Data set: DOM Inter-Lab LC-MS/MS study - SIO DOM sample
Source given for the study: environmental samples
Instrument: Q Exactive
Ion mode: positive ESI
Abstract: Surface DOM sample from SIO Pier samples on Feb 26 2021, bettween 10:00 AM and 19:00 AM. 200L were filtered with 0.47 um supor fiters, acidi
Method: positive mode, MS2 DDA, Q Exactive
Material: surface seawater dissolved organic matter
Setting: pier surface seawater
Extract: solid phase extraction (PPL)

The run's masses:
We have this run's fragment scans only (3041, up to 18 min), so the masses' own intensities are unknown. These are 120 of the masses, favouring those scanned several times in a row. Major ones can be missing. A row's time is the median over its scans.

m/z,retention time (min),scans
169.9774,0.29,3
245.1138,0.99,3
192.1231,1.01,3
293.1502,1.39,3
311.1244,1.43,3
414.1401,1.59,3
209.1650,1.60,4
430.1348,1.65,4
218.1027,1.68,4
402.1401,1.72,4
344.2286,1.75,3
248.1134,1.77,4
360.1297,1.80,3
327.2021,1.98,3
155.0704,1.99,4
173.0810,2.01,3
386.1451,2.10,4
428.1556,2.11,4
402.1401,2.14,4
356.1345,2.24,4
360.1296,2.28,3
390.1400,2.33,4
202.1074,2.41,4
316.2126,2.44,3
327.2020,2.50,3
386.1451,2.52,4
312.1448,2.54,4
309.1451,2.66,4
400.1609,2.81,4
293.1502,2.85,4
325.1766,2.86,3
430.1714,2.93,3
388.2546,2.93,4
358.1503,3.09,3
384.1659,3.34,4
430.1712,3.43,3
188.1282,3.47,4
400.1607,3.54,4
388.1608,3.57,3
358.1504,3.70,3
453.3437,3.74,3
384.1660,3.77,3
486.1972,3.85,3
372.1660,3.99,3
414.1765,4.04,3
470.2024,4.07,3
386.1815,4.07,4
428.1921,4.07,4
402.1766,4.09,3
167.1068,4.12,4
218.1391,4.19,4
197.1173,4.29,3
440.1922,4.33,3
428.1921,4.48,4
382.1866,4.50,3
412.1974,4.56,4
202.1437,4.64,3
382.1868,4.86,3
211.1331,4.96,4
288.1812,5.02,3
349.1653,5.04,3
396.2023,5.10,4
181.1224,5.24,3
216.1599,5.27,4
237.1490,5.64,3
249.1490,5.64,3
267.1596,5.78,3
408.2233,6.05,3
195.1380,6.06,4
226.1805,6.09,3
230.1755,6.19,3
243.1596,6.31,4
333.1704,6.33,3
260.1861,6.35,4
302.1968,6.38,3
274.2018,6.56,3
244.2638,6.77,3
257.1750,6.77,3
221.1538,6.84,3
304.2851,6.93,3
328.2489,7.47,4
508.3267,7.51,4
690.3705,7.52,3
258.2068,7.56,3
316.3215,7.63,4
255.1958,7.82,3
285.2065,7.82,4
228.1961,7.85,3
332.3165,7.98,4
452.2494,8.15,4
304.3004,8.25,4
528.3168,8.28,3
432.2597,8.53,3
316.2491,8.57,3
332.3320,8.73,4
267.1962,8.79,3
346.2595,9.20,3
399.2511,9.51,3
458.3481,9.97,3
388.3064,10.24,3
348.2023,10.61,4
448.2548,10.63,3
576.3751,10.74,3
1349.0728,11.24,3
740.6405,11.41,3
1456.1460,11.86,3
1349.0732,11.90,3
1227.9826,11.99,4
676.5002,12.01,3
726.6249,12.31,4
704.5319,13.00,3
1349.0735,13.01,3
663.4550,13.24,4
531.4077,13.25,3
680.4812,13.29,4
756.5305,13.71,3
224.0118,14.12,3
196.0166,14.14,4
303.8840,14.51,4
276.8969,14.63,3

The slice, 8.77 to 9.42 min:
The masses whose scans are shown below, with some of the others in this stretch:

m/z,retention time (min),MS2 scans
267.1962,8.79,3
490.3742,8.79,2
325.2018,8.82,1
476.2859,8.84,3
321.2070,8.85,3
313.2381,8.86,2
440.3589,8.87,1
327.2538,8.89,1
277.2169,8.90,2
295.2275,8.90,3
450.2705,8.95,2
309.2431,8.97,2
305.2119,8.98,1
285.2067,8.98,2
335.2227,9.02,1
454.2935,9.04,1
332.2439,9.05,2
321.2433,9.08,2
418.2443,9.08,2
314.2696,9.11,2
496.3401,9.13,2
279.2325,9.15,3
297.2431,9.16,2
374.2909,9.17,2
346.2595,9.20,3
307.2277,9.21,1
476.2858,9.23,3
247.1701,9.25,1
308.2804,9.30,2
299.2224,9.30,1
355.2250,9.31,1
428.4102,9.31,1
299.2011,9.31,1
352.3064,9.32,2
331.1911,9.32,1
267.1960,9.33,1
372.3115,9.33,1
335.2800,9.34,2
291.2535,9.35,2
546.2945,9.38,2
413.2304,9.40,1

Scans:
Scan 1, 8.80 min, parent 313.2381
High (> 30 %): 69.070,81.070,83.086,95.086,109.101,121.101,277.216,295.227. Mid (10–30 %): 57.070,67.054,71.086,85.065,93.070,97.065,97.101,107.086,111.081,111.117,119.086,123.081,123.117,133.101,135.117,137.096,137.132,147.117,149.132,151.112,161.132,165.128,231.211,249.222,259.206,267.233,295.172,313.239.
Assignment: The ion is C18H33O4+. Confidence 1.00.
Annotated peaks:
  57.070: C4H9+
  67.054: C5H7+
  69.070: C5H9+
  71.086: C5H11+
  81.070: C6H9+
  83.086: C6H11+
  85.065: C5H9O+
  93.070: C7H9+
  95.086: C7H11+
  97.065: C6H9O+
  97.101: C7H13+
  107.086: C8H11+
  109.101: C8H13+
  111.081: C7H11O+
  111.117: C8H15+
  119.086: C9H11+
  123.117: C9H15+ (C9H18O4 lost)
  133.101: C10H13+
  135.117: C10H15+ (C8H18O4 lost)
  137.096: C9H13O+ (C9H20O3 lost)
  137.132: C10H17+ (C8H16O4 lost)
  147.117: C11H15+
  149.132: C11H17+ (C7H16O4 lost)
  151.112: C10H15O+ (C8H18O3 lost)
  161.132: C12H17+
  165.128: C11H17O+ (C7H16O3 lost)
  231.211: C17H27+
  249.222: C17H29O+ (CH2O2 + H2O lost)
  259.206: C18H27O+ (3 H2O lost)
  267.233: C17H31O2+ (CH2O2 lost)
  277.216: C18H29O2+ (2 H2O lost)
  295.227: C18H31O3+ (H2O lost)
  313.239: C18H33O4+ (precursor)

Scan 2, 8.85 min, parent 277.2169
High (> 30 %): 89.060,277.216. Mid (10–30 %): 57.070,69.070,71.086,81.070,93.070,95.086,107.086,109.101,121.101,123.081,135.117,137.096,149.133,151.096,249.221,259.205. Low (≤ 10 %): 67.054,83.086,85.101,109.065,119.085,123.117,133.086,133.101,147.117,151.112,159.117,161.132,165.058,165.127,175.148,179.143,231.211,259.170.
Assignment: The ion is C18H29O2+. Confidence 1.00.
Annotated peaks:
  57.070: C4H9+
  67.054: C5H7+
  69.070: C5H9+
  71.086: C5H11+
  81.070: C6H9+ (C12H20O2 lost)
  83.086: C6H11+ (C12H18O2 lost)
  85.101: C6H13+ (C12H16O2 lost)
  93.070: C7H9+ (C11H20O2 lost)
  95.086: C7H11+ (C11H18O2 lost)
  107.086: C8H11+ (C10H18O2 lost)
  109.065: C7H9O+ (C11H20O lost)
  109.101: C8H13+ (C10H16O2 lost)
  119.085: C9H11+ (C9H18O2 lost)
  123.117: C9H15+ (C9H14O2 lost)
  133.101: C10H13+ (C8H16O2 lost)
  135.117: C10H15+ (C8H14O2 lost)
  137.096: C9H13O+ (C9H16O lost)
  147.117: C11H15+ (C7H14O2 lost)
  149.133: C11H17+ (C7H12O2 lost)
  151.112: C10H15O+ (C8H14O lost)
  159.117: C12H15+ (C6H14O2 lost)
  161.132: C12H17+ (C6H12O2 lost)
  165.127: C11H17O+ (C7H12O lost)
  175.148: C13H19+ (C5H10O2 lost)
  179.143: C12H19O+ (C6H10O lost)
  231.211: C17H27+ (CH2O2 lost)
  249.221: C17H29O+ (CO lost)
  259.205: C18H27O+ (H2O lost)
  277.216: C18H29O2+ (precursor)

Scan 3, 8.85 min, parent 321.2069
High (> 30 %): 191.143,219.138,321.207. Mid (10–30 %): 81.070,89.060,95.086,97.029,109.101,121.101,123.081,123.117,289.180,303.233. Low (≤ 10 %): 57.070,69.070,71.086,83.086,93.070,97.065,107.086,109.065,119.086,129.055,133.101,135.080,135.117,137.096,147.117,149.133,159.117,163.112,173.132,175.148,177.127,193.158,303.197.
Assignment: Ion C19H29O4+, likely [M+H]+ of C19H28O4; structure open. Confidence 0.71.
Annotated peaks:
  57.070: C4H9+
  69.070: C5H9+
  71.086: C5H11+
  81.070: C6H9+
  83.086: C6H11+
  93.070: C7H9+
  95.086: C7H11+
  97.029: C5H5O2+
  97.065: C6H9O+
  107.086: C8H11+
  109.065: C7H9O+
  109.101: C8H13+
  119.086: C9H11+
  123.117: C9H15+ (C10H14O4 lost)
  129.055: C6H9O3+ (C13H20O lost)
  133.101: C10H13+ (C9H16O4 lost)
  135.080: C9H11O+ (C10H18O3 lost)
  135.117: C10H15+ (C9H14O4 lost)
  137.096: C9H13O+ (C10H16O3 lost)
  147.117: C11H15+ (C8H14O4 lost)
  149.133: C11H17+ (C8H12O4 lost)
  159.117: C12H15+ (C7H14O4 lost)
  163.112: C11H15O+ (C8H14O3 lost)
  173.132: C13H17+ (C6H12O4 lost)
  175.148: C13H19+ (C6H10O4 lost)
  177.127: C12H17O+ (C7H12O3 lost)
  191.143: C13H19O+ (C6H10O3 lost)
  193.158: C13H21O+ (C6H8O3 lost)
  219.138: C14H19O2+ (C5H10O2 lost)
  289.180: C18H25O3+ (CH4O lost)
  321.207: C19H29O4+ (precursor)

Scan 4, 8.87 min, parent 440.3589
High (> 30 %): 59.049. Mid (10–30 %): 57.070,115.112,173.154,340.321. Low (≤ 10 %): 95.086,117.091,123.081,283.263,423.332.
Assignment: Ion C22H50NO7+, likely [M+NH4]+ of C22H46O7; structure open. Confidence 0.93. Class: Organooxygen compounds.
Annotated peaks:
  57.070: C4H9+
  59.049: C3H7O+
  95.086: C7H11+
  115.112: C7H15O+
  117.091: C6H13O2+
  173.154: C10H21O2+
  340.321: C21H42NO2+
  423.332: C22H47O7+ (NH3 lost)
Candidates for C22H46O7 [M+NH4]+, with the chance of each:
  CCCCOCC(C)OCC(C)OCC(C)OCC(C)OCC(C)OCC(C)O, p=0.44
  CCCCOC(C)COC(C)COC(C)COC(C)COC(C)COC(C)CO, p=0.14
  CC(C)COC(C)COC(C)COC(C)COC(C)COC(C)COC(C)CO, p=0.05
  not listed, p=0.37

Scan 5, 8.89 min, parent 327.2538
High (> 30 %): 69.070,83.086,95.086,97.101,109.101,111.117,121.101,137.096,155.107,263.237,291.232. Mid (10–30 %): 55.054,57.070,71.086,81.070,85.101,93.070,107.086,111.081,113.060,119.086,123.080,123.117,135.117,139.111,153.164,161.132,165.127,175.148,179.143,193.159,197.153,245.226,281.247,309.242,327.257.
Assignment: The ion is C19H35O4+. Confidence 1.00.
Annotated peaks:
  55.054: C4H7+
  57.070: C4H9+
  69.070: C5H9+
  71.086: C5H11+
  81.070: C6H9+
  83.086: C6H11+
  85.101: C6H13+
  93.070: C7H9+
  95.086: C7H11+
  97.101: C7H13+
  107.086: C8H11+
  109.101: C8H13+
  111.081: C7H11O+
  111.117: C8H15+
  113.060: C6H9O2+
  119.086: C9H11+
  123.117: C9H15+
  135.117: C10H15+ (C9H20O4 lost)
  137.096: C9H13O+ (C10H22O3 lost)
  139.111: C9H15O+ (C10H20O3 lost)
  153.164: C11H21+ (C8H14O4 lost)
  155.107: C9H15O2+ (C10H20O2 lost)
  161.132: C12H17+
  165.127: C11H17O+ (C8H18O3 lost)
  175.148: C13H19+
  179.143: C12H19O+ (C7H16O3 lost)
  193.159: C13H21O+ (C6H14O3 lost)
  197.153: C12H21O2+ (C7H14O2 lost)
  245.226: C18H29+
  263.237: C18H31O+ (CH2O2 + H2O lost)
  281.247: C18H33O2+ (CH2O2 lost)
  291.232: C19H31O2+ (2 H2O lost)
  309.242: C19H33O3+ (H2O lost)
  327.257: C19H35O4+ (precursor)

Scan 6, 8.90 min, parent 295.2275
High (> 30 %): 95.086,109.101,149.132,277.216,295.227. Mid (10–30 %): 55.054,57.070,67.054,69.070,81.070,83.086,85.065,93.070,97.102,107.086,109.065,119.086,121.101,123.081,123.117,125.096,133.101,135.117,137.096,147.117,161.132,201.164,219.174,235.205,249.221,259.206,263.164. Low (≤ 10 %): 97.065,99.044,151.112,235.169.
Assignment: The ion is C18H31O3+. Confidence 1.00.
Annotated peaks:
  55.054: C4H7+
  57.070: C4H9+
  67.054: C5H7+
  69.070: C5H9+
  81.070: C6H9+
  83.086: C6H11+
  85.065: C5H9O+
  93.070: C7H9+
  95.086: C7H11+
  97.065: C6H9O+ (C12H22O2 lost)
  97.102: C7H13+ (C11H18O3 lost)
  99.044: C5H7O2+ (C13H24O lost)
  107.086: C8H11+ (C10H20O3 lost)
  109.065: C7H9O+ (C11H22O2 lost)
  109.101: C8H13+ (C10H18O3 lost)
  119.086: C9H11+ (C9H20O3 lost)
  123.117: C9H15+ (C9H16O3 lost)
  125.096: C8H13O+ (C10H18O2 lost)
  133.101: C10H13+ (C8H18O3 lost)
  135.117: C10H15+ (C8H16O3 lost)
  137.096: C9H13O+ (C9H18O2 lost)
  147.117: C11H15+ (C7H16O3 lost)
  149.132: C11H17+ (C7H14O3 lost)
  151.112: C10H15O+ (C8H16O2 lost)
  161.132: C12H17+ (C6H14O3 lost)
  201.164: C15H21+
  219.174: C15H23O+ (C3H8O2 lost)
  235.169: C15H23O2+ (C3H8O lost)
  235.205: C16H27O+ (C2H4O2 lost)
  249.221: C17H29O+ (CH2O2 lost)
  259.206: C18H27O+ (2 H2O lost)
  277.216: C18H29O2+ (H2O lost)
  295.227: C18H31O3+ (precursor)

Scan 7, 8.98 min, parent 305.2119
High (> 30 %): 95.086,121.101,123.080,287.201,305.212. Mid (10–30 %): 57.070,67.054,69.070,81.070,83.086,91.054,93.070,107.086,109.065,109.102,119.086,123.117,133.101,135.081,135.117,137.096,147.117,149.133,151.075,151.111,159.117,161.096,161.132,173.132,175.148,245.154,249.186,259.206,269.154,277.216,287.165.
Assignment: The ion is C19H29O3+. Confidence 0.99.
Annotated peaks:
  57.070: C4H9+
  67.054: C5H7+
  69.070: C5H9+
  81.070: C6H9+
  83.086: C6H11+
  91.054: C7H7+
  93.070: C7H9+
  95.086: C7H11+
  107.086: C8H11+ (C11H18O3 lost)
  109.065: C7H9O+ (C12H20O2 lost)
  109.102: C8H13+ (C11H16O3 lost)
  119.086: C9H11+ (C10H18O3 lost)
  123.117: C9H15+ (C10H14O3 lost)
  133.101: C10H13+ (C9H16O3 lost)
  135.081: C9H11O+ (C10H18O2 lost)
  135.117: C10H15+ (C9H14O3 lost)
  137.096: C9H13O+ (C10H16O2 lost)
  147.117: C11H15+ (C8H14O3 lost)
  149.133: C11H17+ (C8H12O3 lost)
  151.075: C9H11O2+ (C10H18O lost)
  151.111: C10H15O+ (C9H14O2 lost)
  159.117: C12H15+ (C7H14O3 lost)
  161.096: C11H13O+ (C8H16O2 lost)
  161.132: C12H17+ (C7H12O3 lost)
  173.132: C13H17+ (C6H12O3 lost)
  175.148: C13H19+ (C6H10O3 lost)
  245.154: C16H21O2+ (C3H8O lost)
  249.186: C16H25O2+ (C3H4O lost)
  259.206: C18H27O+ (CH2O2 lost)
  277.216: C18H29O2+ (CO lost)
  287.201: C19H27O2+ (H2O lost)
  305.212: C19H29O3+ (precursor)

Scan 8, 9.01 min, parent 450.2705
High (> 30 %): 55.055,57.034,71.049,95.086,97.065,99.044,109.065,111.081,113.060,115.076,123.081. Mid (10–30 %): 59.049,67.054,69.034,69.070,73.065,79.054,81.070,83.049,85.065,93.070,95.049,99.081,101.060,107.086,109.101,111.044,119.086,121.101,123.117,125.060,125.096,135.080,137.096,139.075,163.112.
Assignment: Ion C21H40NO9+, likely [M+NH4]+ of C21H36O9; structure open. Confidence 0.97.
Annotated peaks:
  55.055: C4H7+
  57.034: C3H5O+
  59.049: C3H7O+
  67.054: C5H7+
  69.034: C4H5O+
  69.070: C5H9+
  71.049: C4H7O+
  73.065: C4H9O+
  79.054: C6H7+
  81.070: C6H9+
  83.049: C5H7O+
  85.065: C5H9O+
  93.070: C7H9+
  95.049: C6H7O+
  95.086: C7H11+
  97.065: C6H9O+
  99.044: C5H7O2+
  99.081: C6H11O+
  101.060: C5H9O2+
  107.086: C8H11+
  109.065: C7H9O+
  109.101: C8H13+
  111.044: C6H7O2+
  111.081: C7H11O+
  113.060: C6H9O2+
  115.076: C6H11O2+
  119.086: C9H11+
  123.117: C9H15+
  125.060: C7H9O2+
  125.096: C8H13O+
  135.080: C9H11O+
  137.096: C9H13O+
  139.075: C8H11O2+
  163.112: C11H15O+

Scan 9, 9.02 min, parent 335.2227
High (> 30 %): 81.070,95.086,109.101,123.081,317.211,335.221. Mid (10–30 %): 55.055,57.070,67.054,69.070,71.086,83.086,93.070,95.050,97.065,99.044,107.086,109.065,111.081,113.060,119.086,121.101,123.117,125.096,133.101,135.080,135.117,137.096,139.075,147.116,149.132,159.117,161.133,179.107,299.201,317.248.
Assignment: The ion is C20H31O4+. Confidence 0.98.
Annotated peaks:
  55.055: C4H7+
  57.070: C4H9+
  67.054: C5H7+
  69.070: C5H9+
  71.086: C5H11+
  81.070: C6H9+
  83.086: C6H11+
  93.070: C7H9+
  95.050: C6H7O+
  95.086: C7H11+
  97.065: C6H9O+
  99.044: C5H7O2+
  107.086: C8H11+
  109.065: C7H9O+
  109.101: C8H13+
  111.081: C7H11O+
  113.060: C6H9O2+
  119.086: C9H11+
  123.117: C9H15+
  125.096: C8H13O+
  133.101: C10H13+
  135.080: C9H11O+
  135.117: C10H15+
  137.096: C9H13O+ (C11H18O3 lost)
  139.075: C8H11O2+ (C12H20O2 lost)
  147.116: C11H15+ (C9H16O4 lost)
  149.132: C11H17+ (C9H14O4 lost)
  159.117: C12H15+ (C8H16O4 lost)
  161.133: C12H17+ (C8H14O4 lost)
  179.107: C11H15O2+ (C9H16O2 lost)
  299.201: C20H27O2+ (2 H2O lost)
  317.211: C20H29O3+ (H2O lost)
  335.221: C20H31O4+ (precursor)

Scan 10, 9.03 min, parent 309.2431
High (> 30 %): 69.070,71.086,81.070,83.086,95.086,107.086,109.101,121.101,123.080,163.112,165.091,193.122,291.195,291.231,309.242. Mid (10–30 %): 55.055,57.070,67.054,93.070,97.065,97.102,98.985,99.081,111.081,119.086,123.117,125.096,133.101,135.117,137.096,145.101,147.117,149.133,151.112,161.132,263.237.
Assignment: The ion is C19H33O3+. Confidence 0.99.
Annotated peaks:
  55.055: C4H7+
  57.070: C4H9+
  67.054: C5H7+
  69.070: C5H9+
  71.086: C5H11+
  81.070: C6H9+
  83.086: C6H11+
  93.070: C7H9+
  95.086: C7H11+
  97.065: C6H9O+
  97.102: C7H13+
  99.081: C6H11O+
  107.086: C8H11+
  109.101: C8H13+
  111.081: C7H11O+ (C12H22O2 lost)
  119.086: C9H11+ (C10H22O3 lost)
  123.117: C9H15+ (C10H18O3 lost)
  125.096: C8H13O+ (C11H20O2 lost)
  133.101: C10H13+ (C9H20O3 lost)
  135.117: C10H15+ (C9H18O3 lost)
  137.096: C9H13O+ (C10H20O2 lost)
  145.101: C11H13+
  147.117: C11H15+ (C8H18O3 lost)
  149.133: C11H17+ (C8H16O3 lost)
  151.112: C10H15O+ (C9H18O2 lost)
  161.132: C12H17+ (C7H16O3 lost)
  163.112: C11H15O+ (C8H18O2 lost)
  165.091: C10H13O2+ (C9H20O lost)
  193.122: C12H17O2+ (C7H16O lost)
  263.237: C18H31O+ (CH2O2 lost)
  291.231: C19H31O2+ (H2O lost)
  309.242: C19H33O3+ (precursor)

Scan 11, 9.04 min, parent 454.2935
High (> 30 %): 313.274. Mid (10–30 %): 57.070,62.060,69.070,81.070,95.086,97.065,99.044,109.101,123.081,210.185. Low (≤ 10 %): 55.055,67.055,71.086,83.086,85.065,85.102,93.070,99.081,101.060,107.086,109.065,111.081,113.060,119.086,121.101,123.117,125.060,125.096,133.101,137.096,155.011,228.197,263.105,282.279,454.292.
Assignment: [M+H]+ of LPE 16:0, C21H44NO7P (rule-based lipid annotation).
Annotated peaks:
  55.055: C4H7+
  57.070: C4H9+
  62.060: C2H8NO+
  67.055: C5H7+
  69.070: C5H9+
  71.086: C5H11+
  81.070: C6H9+
  83.086: C6H11+
  85.065: C5H9O+
  85.102: C6H13+
  93.070: C7H9+
  95.086: C7H11+
  97.065: C6H9O+
  99.044: C5H7O2+
  99.081: C6H11O+
  101.060: C5H9O2+
  107.086: C8H11+
  109.065: C7H9O+
  109.101: C8H13+
  111.081: C7H11O+
  113.060: C6H9O2+
  119.086: C9H11+
  123.117: C9H15+
  125.060: C7H9O2+
  125.096: C8H13O+
  133.101: C10H13+
  137.096: C9H13O+
  155.011: C3H8O5P+
  210.185: C13H24NO+
  228.197: C13H26NO2+
  282.279: C18H36NO+ (C3H9O6P lost)
  313.274: C19H37O3+ (C2H8NO4P lost)
  454.292: C21H45NO7P+ (precursor)

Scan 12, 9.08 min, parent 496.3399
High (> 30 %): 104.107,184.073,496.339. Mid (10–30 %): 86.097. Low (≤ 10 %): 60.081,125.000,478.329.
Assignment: [M+H]+ of LPC 16:0, C24H50NO7P (rule-based lipid annotation). Branching and the place of the chain on the backbone are not determined.
Annotated peaks:
  60.081: C3H10N+
  86.097: C5H12N+
  104.107: C5H14NO+
  125.000: C2H6O4P+
  184.073: C5H15NO4P+
  478.329: C24H49NO6P+ (H2O lost)
  496.339: C24H51NO7P+ (precursor)

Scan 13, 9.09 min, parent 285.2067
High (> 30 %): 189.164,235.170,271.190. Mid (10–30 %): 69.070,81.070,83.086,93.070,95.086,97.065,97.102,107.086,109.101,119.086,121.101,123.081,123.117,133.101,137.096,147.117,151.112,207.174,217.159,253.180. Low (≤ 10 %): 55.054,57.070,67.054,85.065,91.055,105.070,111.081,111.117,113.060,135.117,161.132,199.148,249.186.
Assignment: Ion C16H29O4+, likely [M+H]+ of C16H28O4; structure open. Confidence 0.90.
Annotated peaks:
  55.054: C4H7+
  57.070: C4H9+
  67.054: C5H7+
  69.070: C5H9+
  81.070: C6H9+
  83.086: C6H11+
  85.065: C5H9O+
  91.055: C7H7+
  93.070: C7H9+ (C9H20O4 lost)
  95.086: C7H11+ (C9H18O4 lost)
  97.065: C6H9O+ (C10H20O3 lost)
  97.102: C7H13+ (C9H16O4 lost)
  105.070: C8H9+
  107.086: C8H11+ (C8H18O4 lost)
  109.101: C8H13+ (C8H16O4 lost)
  111.081: C7H11O+ (C9H18O3 lost)
  111.117: C8H15+ (C8H14O4 lost)
  113.060: C6H9O2+ (C10H20O2 lost)
  119.086: C9H11+
  123.117: C9H15+ (C7H14O4 lost)
  133.101: C10H13+
  135.117: C10H15+ (C6H14O4 lost)
  137.096: C9H13O+ (C7H16O3 lost)
  147.117: C11H15+
  151.112: C10H15O+ (C6H14O3 lost)
  189.164: C14H21+
  199.148: C15H19+
  207.174: C14H23O+ (C2H6O3 lost)
  217.159: C15H21O+
  235.170: C15H23O2+
  249.186: C16H25O2+ (2 H2O lost)
  253.180: C15H25O3+ (CH4O lost)
  271.190: C15H27O4+ (CH2 lost)

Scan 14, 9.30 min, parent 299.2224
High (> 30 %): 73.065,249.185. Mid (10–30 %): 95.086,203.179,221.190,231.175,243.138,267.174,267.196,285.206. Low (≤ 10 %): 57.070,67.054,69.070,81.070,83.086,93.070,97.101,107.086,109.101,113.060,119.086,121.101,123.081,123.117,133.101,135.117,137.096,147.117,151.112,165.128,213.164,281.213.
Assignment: Tentatively the lipid FA 16:2;O2 methyl ester (C17H30O4, [M+H]+). Confidence 0.53.
Annotated peaks:
  57.070: C4H9+
  67.054: C5H7+
  69.070: C5H9+
  73.065: C4H9O+
  81.070: C6H9+
  83.086: C6H11+
  93.070: C7H9+
  95.086: C7H11+
  97.101: C7H13+
  107.086: C8H11+ (C9H20O4 lost)
  109.101: C8H13+ (C9H18O4 lost)
  113.060: C6H9O2+ (C11H22O2 lost)
  119.086: C9H11+
  123.117: C9H15+ (C8H16O4 lost)
  133.101: C10H13+
  135.117: C10H15+ (C7H16O4 lost)
  137.096: C9H13O+ (C8H18O3 lost)
  147.117: C11H15+
  151.112: C10H15O+ (C7H16O3 lost)
  165.128: C11H17O+ (C6H14O3 lost)
  203.179: C15H23+
  213.164: C16H21+
  221.190: C15H25O+ (C2H6O3 lost)
  231.175: C16H23O+
  249.185: C16H25O2+
  267.196: C16H27O3+ (CH4O lost)
  285.206: C16H29O4+ (CH2 lost)

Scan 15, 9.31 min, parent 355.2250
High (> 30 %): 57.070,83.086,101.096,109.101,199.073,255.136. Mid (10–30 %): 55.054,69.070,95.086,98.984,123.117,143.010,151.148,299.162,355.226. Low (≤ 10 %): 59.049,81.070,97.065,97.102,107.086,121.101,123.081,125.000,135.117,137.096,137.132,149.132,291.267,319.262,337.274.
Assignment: Ion C16H36O6P+, likely [M+H]+ of C16H35O6P; structure open. Confidence 0.89.
Annotated peaks:
  55.054: C4H7+
  57.070: C4H9+
  59.049: C3H7O+
  69.070: C5H9+
  81.070: C6H9+
  83.086: C6H11+
  95.086: C7H11+
  97.065: C6H9O+
  97.102: C7H13+
  98.984: H4O4P+
  101.096: C6H13O+
  107.086: C8H11+
  109.101: C8H13+
  123.117: C9H15+
  125.000: C2H6O4P+
  135.117: C10H15+
  137.096: C9H13O+
  137.132: C10H17+
  143.010: C2H8O5P+
  149.132: C11H17+
  151.148: C11H19+
  199.073: C6H16O5P+ (C10H20O lost)
  255.136: C10H24O5P+ (C6H12O lost)
  299.162: C12H28O6P+ (C4H8 lost)
  355.226: C16H36O6P+ (precursor)
Candidates for C16H35O6P [M+H]+, with the chance of each:
  CCCCOCCOP(=O)(OCCCC)OCCOCCCC (in silico), p=0.21
  not listed, p=0.79

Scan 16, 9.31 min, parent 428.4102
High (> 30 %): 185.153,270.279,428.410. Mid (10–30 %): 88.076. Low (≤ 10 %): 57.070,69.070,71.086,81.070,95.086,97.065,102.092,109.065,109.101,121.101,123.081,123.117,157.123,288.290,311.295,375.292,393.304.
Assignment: Tentative composition C26H54NO3+. Confidence 0.59.
Annotated peaks:
  57.070: C4H9+
  69.070: C5H9+
  71.086: C5H11+
  81.070: C6H9+
  88.076: C4H10NO+
  95.086: C7H11+
  97.065: C6H9O+
  102.092: C5H12NO+
  109.065: C7H9O+
  109.101: C8H13+
  123.117: C9H15+
  157.123: C9H17O2+
  185.153: C11H21O2+
  270.279: C17H36NO+ (C9H18O2 lost)
  288.290: C17H38NO2+ (C9H16O lost)
  311.295: C20H39O2+ (C6H15NO lost)
  428.410: C26H54NO3+ (precursor)

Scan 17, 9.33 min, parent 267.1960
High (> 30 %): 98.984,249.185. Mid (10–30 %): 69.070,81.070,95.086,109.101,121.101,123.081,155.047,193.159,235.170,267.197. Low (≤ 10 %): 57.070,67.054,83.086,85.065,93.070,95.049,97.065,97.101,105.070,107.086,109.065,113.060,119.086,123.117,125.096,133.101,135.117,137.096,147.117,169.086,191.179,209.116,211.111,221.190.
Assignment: The ion is C16H27O3+. May be an in-source fragment. Confidence 1.00.
Annotated peaks:
  57.070: C4H9+
  67.054: C5H7+
  69.070: C5H9+ (C11H18O3 lost)
  81.070: C6H9+ (C10H18O3 lost)
  83.086: C6H11+ (C10H16O3 lost)
  85.065: C5H9O+ (C11H18O2 lost)
  93.070: C7H9+ (C9H18O3 lost)
  95.049: C6H7O+ (C10H20O2 lost)
  95.086: C7H11+ (C9H16O3 lost)
  97.065: C6H9O+ (C10H18O2 lost)
  97.101: C7H13+ (C9H14O3 lost)
  105.070: C8H9+ (C8H18O3 lost)
  107.086: C8H11+ (C8H16O3 lost)
  109.065: C7H9O+ (C9H18O2 lost)
  109.101: C8H13+ (C8H14O3 lost)
  113.060: C6H9O2+ (C10H18O lost)
  119.086: C9H11+ (C7H16O3 lost)
  123.117: C9H15+ (C7H12O3 lost)
  125.096: C8H13O+ (C8H14O2 lost)
  133.101: C10H13+ (C6H14O3 lost)
  135.117: C10H15+ (C6H12O3 lost)
  137.096: C9H13O+ (C7H14O2 lost)
  147.117: C11H15+ (C5H12O3 lost)
  169.086: C9H13O3+ (C7H14 lost)
  191.179: C14H23+ (C2H4O3 lost)
  193.159: C13H21O+ (C3H6O2 lost)
  221.190: C15H25O+ (CH2O2 lost)
  235.170: C15H23O2+ (CH4O lost)
  249.185: C16H25O2+ (H2O lost)
  267.197: C16H27O3+ (precursor)

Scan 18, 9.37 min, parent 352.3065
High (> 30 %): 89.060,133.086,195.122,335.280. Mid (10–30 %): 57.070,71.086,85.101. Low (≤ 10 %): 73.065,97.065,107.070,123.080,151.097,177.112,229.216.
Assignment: Ion C18H42NO5+, likely [M+NH4]+ of C18H38O5; structure open. Confidence 0.95. Class: Organooxygen compounds.
Annotated peaks:
  57.070: C4H9+
  71.086: C5H11+
  73.065: C4H9O+
  85.101: C6H13+
  97.065: C6H9O+
  107.070: C4H11O3+
  151.097: C6H15O4+
  195.122: C8H19O5+ (C10H23N lost)
  335.280: C18H39O5+ (NH3 lost)
Candidates for C18H38O5 [M+NH4]+, with the chance of each:
  2-[2-[2-(2-decoxyethoxy)ethoxy]ethoxy]ethanol, CCCCCCCCCCOCCOCCOCCOCCO, p=0.37
  2-[2-[2-[2-(8-methylnonoxy)ethoxy]ethoxy]ethoxy]ethanol, CC(C)CCCCCCCOCCOCCOCCOCCO, p=0.05
  not listed, p=0.58

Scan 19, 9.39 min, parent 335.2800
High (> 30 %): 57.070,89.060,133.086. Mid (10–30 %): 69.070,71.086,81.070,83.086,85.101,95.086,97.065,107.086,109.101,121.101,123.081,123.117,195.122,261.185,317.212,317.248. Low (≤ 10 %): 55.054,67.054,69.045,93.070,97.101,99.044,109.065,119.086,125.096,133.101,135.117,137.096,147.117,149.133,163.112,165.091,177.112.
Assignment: Elutes with scan 18, and together they fit one molecule, C18H38O5, as [M+NH4]+ there and [M+H]+ here. So this ion is probably C18H39O5+.
Annotated peaks:
  55.054: C4H7+
  57.070: C4H9+
  67.054: C5H7+
  69.070: C5H9+
  71.086: C5H11+
  81.070: C6H9+
  83.086: C6H11+
  85.101: C6H13+
  93.070: C7H9+
  95.086: C7H11+
  97.065: C6H9O+
  97.101: C7H13+
  99.044: C5H7O2+
  107.086: C8H11+
  109.065: C7H9O+
  109.101: C8H13+
  119.086: C9H11+
  123.117: C9H15+
  125.096: C8H13O+
  133.101: C10H13+
  135.117: C10H15+
  137.096: C9H13O+
  147.117: C11H15+
  149.133: C11H17+
  163.112: C11H15O+
  195.122: C8H19O5+ (C10H20 lost)
Candidates for C18H38O5 [M+H]+, with the chance of each:
  2-[2-[2-(2-decoxyethoxy)ethoxy]ethoxy]ethanol, CCCCCCCCCCOCCOCCOCCOCCO, p=0.41
  not listed, p=0.59

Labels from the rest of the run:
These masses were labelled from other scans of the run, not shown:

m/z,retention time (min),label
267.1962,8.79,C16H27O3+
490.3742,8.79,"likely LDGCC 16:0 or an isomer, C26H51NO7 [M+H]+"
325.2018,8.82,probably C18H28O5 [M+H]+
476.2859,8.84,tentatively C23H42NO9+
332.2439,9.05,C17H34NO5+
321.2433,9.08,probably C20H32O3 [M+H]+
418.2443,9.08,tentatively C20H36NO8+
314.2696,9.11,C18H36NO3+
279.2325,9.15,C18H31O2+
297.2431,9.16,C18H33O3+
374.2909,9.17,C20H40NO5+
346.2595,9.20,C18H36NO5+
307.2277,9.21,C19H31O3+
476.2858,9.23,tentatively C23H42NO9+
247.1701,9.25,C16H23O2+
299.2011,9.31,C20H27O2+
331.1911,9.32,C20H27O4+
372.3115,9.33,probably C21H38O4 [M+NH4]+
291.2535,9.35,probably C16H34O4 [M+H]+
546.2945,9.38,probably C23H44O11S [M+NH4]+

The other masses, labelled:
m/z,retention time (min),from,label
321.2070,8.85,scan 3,probably C19H28O4 [M+H]+
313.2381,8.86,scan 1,C18H33O4+
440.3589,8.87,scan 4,probably C22H46O7 [M+NH4]+
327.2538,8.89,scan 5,C19H35O4+
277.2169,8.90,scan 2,C18H29O2+
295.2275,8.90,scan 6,C18H31O3+
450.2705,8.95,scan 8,probably C21H36O9 [M+NH4]+
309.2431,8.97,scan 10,C19H33O3+
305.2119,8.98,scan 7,C19H29O3+
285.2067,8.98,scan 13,probably C16H28O4 [M+H]+
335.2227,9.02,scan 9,C20H31O4+
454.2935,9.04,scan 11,"LPE 16:0, C21H44NO7P [M+H]+"
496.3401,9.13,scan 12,"LPC 16:0, C24H50NO7P [M+H]+"
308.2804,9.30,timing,probably [M+NH4]+ of the molecule that gives 291.2535 (C16H34O4)
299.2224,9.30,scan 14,"tentatively FA 16:2;O2 methyl ester, C17H30O4 [M+H]+"
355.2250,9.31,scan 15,probably C16H35O6P [M+H]+
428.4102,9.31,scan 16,tentatively C26H54NO3+
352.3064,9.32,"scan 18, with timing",probably [M+NH4]+ of the molecule that gives 335.2800 (C18H38O5)
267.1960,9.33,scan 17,C16H27O3+
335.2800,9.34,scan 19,probably C18H38O5 [M+H]+
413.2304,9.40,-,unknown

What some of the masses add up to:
- At 9.34 min, 2 masses probably come from one molecule, C18H38O5: 335.2800 [M+H]+ and 352.3064 [M+NH4]+.
- At 9.35 min, 2 masses probably come from one molecule, C16H34O4: 291.2535 [M+H]+ and 308.2804 [M+NH4]+.